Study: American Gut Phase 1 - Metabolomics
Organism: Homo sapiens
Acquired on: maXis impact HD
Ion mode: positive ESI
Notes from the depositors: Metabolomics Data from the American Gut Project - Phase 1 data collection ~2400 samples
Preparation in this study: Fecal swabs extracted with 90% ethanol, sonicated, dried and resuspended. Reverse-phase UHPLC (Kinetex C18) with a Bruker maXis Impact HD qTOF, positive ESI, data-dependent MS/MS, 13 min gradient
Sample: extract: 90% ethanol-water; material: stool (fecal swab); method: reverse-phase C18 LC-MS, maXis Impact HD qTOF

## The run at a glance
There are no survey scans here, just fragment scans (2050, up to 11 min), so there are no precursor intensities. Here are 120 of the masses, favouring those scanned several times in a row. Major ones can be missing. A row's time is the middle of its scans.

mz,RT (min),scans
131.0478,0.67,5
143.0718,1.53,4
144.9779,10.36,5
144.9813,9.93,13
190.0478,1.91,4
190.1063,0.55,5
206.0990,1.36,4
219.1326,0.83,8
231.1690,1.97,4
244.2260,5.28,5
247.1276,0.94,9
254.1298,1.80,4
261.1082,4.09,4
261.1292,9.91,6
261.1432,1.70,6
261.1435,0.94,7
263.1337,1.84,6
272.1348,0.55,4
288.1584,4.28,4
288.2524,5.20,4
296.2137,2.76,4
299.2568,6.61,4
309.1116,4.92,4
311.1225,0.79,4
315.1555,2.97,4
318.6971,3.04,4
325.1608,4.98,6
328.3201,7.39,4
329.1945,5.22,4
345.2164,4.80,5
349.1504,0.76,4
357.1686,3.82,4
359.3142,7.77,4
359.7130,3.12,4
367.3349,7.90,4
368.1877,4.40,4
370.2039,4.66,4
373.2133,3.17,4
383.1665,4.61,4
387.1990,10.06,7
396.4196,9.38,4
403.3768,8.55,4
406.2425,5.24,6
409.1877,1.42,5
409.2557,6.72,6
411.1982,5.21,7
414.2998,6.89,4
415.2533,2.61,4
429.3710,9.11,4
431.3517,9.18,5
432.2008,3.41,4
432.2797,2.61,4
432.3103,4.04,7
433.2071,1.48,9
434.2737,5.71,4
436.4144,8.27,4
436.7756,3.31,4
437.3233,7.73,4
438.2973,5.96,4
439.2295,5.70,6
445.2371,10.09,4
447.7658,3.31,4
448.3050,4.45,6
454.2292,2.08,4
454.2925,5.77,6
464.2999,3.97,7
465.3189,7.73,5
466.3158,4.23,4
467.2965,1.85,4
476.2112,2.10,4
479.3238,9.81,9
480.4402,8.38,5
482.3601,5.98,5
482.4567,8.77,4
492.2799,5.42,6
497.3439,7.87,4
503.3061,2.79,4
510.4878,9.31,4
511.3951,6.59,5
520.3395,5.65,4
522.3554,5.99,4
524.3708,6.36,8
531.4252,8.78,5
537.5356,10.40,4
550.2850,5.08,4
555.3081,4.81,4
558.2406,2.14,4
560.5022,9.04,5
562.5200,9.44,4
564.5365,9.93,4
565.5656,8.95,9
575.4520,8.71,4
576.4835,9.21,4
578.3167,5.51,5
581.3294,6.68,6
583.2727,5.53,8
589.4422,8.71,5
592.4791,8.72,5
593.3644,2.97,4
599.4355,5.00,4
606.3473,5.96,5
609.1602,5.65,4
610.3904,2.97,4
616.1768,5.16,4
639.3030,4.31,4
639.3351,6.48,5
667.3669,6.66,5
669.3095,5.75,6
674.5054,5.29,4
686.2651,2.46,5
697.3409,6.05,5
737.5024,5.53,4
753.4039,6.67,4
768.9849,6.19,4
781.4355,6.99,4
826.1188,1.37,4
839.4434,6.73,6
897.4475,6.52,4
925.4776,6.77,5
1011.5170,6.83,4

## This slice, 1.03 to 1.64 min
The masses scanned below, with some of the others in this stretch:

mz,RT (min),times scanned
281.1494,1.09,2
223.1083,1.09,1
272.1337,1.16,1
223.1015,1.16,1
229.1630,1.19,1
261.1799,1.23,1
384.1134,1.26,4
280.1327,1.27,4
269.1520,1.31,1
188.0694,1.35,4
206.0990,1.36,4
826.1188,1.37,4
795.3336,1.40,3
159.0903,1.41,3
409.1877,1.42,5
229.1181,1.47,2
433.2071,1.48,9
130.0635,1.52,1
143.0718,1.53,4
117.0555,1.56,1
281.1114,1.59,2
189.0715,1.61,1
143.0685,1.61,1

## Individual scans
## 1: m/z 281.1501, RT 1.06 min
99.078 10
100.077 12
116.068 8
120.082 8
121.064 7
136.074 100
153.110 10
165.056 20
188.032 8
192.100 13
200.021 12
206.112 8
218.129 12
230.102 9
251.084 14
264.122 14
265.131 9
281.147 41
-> Best ion formula, uncertain: C14H21N2O4+.
Assigned peaks: 281.147: C14H21N2O4+ (precursor); 264.122: C14H18NO4+ (loss of NH3); 192.100: C11H14NO2+ (loss of C3H7NO2); 136.074: C8H10NO+; 121.064: C8H9O+

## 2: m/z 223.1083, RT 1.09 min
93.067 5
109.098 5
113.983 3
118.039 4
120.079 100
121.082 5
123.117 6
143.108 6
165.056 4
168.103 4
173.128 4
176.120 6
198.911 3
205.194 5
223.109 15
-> Ion C11H15N2O3+, likely [M+H]+ of C11H14N2O3; structure open. Class: Carboxylic acids and derivatives.
Structure candidates for C11H14N2O3 [M+H]+, most likely first: Glycyl-phenylalanine, NCC(=O)NC(Cc1ccccc1)C(=O)O (0.33); none of these (0.67)
Assigned peaks: 123.117: C9H15+ (loss of C2N2O3); 120.079: C8H10N+

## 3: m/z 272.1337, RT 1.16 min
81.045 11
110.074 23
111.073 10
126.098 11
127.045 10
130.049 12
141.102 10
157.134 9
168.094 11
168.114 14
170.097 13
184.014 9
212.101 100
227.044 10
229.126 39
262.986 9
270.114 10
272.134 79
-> Neutral losses: HNCO to 229.126. Small ions: 81.045 C4H5N2+. No confident formula. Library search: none.

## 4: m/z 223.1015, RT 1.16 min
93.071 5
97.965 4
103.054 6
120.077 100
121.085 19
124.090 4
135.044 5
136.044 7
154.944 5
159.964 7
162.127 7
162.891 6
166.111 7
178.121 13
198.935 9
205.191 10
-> Small ions: 162.127 C11H16N+, 103.054 C8H7+. No confident formula. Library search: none.

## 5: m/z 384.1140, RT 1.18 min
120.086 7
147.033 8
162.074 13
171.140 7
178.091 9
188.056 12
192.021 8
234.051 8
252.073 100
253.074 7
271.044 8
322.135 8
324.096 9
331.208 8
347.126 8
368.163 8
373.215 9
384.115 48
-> [M+H]+ of C14H17N5O8; best candidate, uncertain: S-N6-succinyladenosine, O=C(O)CC(Nc1ncnc2c1ncn2C1OC(CO)C(O)C1O)C(=O)O.
Structure candidates for C14H17N5O8 [M+H]+, most likely first: S-N6-succinyladenosine, O=C(O)CC(Nc1ncnc2c1ncn2C1OC(CO)C(O)C1O)C(=O)O (0.57); none of these (0.43)
Assigned peaks: 384.115: C14H18N5O8+ (precursor); 188.056: C8H6N5O+; 162.074: C6H12NO4+

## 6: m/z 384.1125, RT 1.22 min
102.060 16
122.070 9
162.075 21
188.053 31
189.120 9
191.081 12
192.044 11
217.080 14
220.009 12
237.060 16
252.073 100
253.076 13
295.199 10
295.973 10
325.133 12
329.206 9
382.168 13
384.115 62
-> [M+H]+ of C14H17N5O8; best candidate, uncertain: S-N6-succinyladenosine, O=C(O)CC(Nc1ncnc2c1ncn2C1OC(CO)C(O)C1O)C(=O)O.
Structure candidates for C14H17N5O8 [M+H]+, most likely first: S-N6-succinyladenosine, O=C(O)CC(Nc1ncnc2c1ncn2C1OC(CO)C(O)C1O)C(=O)O (0.51); none of these (0.49)
Assigned peaks: 384.115: C14H18N5O8+ (precursor); 217.080: C8H13N2O5+; 191.081: C10H11N2O2+; 188.053: C7H10NO5+; 122.070: C6H8N3+

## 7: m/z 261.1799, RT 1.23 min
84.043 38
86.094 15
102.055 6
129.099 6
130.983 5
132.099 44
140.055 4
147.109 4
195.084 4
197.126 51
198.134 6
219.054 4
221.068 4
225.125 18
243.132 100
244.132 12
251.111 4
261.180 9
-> Small ions: 102.055 C4H8NO2+, 84.043 C4H6NO+. Often a marker: 84.043 (glutamate or glutamine fragment); isomers are possible. No confident formula. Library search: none.

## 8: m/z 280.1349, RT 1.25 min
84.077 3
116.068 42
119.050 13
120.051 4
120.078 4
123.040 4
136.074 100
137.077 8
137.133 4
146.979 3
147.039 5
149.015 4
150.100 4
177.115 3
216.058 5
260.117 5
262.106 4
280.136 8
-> Best ion formula, uncertain: C18H18NO2+. This scan alone may not settle the call.
Assigned peaks: 136.074: C8H10NO+

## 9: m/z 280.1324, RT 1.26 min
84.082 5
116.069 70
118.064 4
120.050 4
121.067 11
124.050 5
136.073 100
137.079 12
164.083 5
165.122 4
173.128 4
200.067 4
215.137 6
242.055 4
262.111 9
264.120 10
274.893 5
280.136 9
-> Ion C18H18NO2+, likely [M+H]+ of C18H17NO2; structure open. This scan alone may not settle the call.
Assigned peaks: 136.073: C8H10NO+; 118.064: C8H8N+; 116.069: C5H10NO2+

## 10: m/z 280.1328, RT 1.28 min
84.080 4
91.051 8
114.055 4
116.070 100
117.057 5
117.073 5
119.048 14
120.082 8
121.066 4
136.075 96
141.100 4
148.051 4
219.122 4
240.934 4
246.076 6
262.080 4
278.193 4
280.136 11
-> Ion C18H18NO2+, likely [M+H]+ of C18H17NO2; structure open. This scan alone may not settle the call.
Assigned peaks: 136.075: C8H10NO+; 119.048: C8H7O+; 116.070: C5H10NO2+; 114.055: C5H8NO2+

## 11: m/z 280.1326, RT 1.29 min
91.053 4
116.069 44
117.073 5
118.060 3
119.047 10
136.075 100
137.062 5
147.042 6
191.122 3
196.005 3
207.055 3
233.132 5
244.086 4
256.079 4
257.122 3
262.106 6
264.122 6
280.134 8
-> Ion C18H18NO2+, likely [M+H]+ of C18H17NO2; structure open. This scan alone may not settle the call.
Assigned peaks: 280.134: C18H18NO2+ (precursor); 147.042: C9H7O2+; 136.075: C8H10NO+; 119.047: C8H7O+; 116.069: C5H10NO2+; 91.053: C7H7+

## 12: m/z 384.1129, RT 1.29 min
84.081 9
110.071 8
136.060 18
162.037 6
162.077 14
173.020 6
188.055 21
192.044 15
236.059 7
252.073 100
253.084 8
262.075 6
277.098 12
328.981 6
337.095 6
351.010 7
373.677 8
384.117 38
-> Likely S-N6-succinyladenosine, O=C(O)CC(Nc1ncnc2c1ncn2C1OC(CO)C(O)C1O)C(=O)O (C14H17N5O8, [M+H]+). Class: Purine nucleosides.
Structure candidates for C14H17N5O8 [M+H]+, most likely first: S-N6-succinyladenosine, O=C(O)CC(Nc1ncnc2c1ncn2C1OC(CO)C(O)C1O)C(=O)O (0.79); none of these (0.21)
Assigned peaks: 262.075: C7H12N5O6+; 236.059: C5H10N5O6+; 110.071: C5H8N3+; 84.081: C5H10N+

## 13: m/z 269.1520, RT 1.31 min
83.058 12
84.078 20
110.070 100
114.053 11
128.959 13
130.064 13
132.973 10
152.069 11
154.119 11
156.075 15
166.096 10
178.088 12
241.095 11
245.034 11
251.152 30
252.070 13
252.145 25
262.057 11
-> Neutral losses: C3H9NO2 to 178.088. No confident formula. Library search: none.

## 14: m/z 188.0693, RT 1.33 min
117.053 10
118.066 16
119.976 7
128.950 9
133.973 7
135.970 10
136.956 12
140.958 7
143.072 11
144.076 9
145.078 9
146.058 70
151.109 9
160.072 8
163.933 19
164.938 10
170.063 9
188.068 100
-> The ion is C11H10NO2+.

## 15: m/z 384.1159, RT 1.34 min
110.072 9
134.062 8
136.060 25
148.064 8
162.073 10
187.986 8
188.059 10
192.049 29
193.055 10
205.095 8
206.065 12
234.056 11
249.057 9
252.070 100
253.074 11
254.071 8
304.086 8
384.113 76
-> Likely S-N6-succinyladenosine, O=C(O)CC(Nc1ncnc2c1ncn2C1OC(CO)C(O)C1O)C(=O)O (C14H17N5O8, [M+H]+).
Structure candidates for C14H17N5O8 [M+H]+, most likely first: S-N6-succinyladenosine, O=C(O)CC(Nc1ncnc2c1ncn2C1OC(CO)C(O)C1O)C(=O)O (0.79); none of these (0.21)
Assigned peaks: 384.113: C14H18N5O8+ (precursor); 304.086: C9H14N5O7+ (loss of C5H4O); 249.057: C9H13O8+; 205.095: C11H13N2O2+

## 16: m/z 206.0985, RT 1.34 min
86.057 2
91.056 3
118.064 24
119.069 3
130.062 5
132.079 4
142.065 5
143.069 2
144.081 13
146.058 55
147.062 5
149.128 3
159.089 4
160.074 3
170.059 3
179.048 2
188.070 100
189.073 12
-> Small ions: 144.081 C10H10N+, 118.064 C8H8N+. No confident formula. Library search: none.

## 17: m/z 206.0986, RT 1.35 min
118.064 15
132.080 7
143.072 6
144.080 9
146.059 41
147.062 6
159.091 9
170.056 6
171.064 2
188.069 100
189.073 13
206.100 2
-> Small ions: 144.080 C10H10N+, 132.080 C9H10N+, 118.064 C8H8N+. No confident formula. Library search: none.

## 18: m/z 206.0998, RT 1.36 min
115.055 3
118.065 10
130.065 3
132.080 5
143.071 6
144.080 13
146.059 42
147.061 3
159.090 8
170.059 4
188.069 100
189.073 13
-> Small ions: 144.080 C10H10N+, 132.080 C9H10N+, 118.065 C8H8N+. No confident formula. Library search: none.

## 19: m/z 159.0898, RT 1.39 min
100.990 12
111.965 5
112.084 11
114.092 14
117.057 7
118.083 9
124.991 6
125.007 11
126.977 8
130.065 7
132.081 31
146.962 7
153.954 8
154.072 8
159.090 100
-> The ion is C10H11N2+. This scan alone may not settle the call.

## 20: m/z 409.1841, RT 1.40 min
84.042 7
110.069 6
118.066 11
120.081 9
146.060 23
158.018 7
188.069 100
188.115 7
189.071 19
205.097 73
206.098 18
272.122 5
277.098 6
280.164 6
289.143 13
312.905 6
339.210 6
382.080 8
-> Best ion formula, uncertain: C22H25N4O4+.
Assigned peaks: 289.143: C18H17N4+; 205.097: C11H13N2O2+; 188.069: C11H10NO2+; 158.018: C4H4N3O4+; 146.060: C9H8NO+

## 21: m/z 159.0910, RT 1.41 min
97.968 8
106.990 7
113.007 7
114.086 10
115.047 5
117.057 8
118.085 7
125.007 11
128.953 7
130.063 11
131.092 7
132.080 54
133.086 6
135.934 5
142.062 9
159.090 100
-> Ion C10H11N2+, likely [M+H]+ of C10H10N2; structure open.

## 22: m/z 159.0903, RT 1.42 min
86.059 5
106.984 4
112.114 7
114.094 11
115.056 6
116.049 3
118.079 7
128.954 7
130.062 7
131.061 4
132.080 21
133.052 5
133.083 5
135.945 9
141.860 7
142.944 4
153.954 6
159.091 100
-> The ion is C10H11N2+. This scan alone may not settle the call.

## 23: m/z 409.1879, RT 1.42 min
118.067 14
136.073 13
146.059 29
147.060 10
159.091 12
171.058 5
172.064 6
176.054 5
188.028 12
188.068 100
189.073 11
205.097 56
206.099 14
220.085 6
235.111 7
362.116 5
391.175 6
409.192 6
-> Best ion formula, uncertain: C22H25N4O4+.
Assigned peaks: 391.175: C22H23N4O3+ (loss of H2O); 235.111: C17H15O+; 220.085: C14H10N3+; 205.097: C11H13N2O2+; 159.091: C10H11N2+; 146.059: C9H8NO+

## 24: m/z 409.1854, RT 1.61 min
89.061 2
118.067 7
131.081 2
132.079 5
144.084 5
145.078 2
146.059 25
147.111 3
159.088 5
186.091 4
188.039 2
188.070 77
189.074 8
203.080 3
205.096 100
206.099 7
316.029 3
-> The ion is C22H25N4O4+.
Assigned peaks: 205.096: C11H13N2O2+; 188.070: C11H10NO2+; 146.059: C9H8NO+; 132.079: C9H10N+

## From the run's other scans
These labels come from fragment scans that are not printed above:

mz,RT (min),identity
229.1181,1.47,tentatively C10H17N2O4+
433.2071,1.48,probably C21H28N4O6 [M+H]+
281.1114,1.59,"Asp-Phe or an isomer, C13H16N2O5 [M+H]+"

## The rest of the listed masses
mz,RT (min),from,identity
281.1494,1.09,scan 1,tentatively C14H21N2O4+
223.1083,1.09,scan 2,probably C11H14N2O3 [M+H]+
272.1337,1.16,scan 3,unknown
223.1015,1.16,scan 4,unknown
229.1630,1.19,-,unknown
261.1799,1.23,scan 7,unknown
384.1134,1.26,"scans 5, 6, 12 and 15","likely S-N6-succinyladenosine, C14H17N5O8 [M+H]+"
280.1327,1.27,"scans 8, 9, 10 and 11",probably C18H17NO2 [M+H]+
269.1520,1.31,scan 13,unknown
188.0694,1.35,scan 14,probably C11H10NO2+
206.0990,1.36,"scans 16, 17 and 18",unknown
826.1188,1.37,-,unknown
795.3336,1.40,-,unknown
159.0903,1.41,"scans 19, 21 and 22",probably C10H10N2 [M+H]+
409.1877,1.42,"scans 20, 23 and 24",tentatively C22H25N4O4+
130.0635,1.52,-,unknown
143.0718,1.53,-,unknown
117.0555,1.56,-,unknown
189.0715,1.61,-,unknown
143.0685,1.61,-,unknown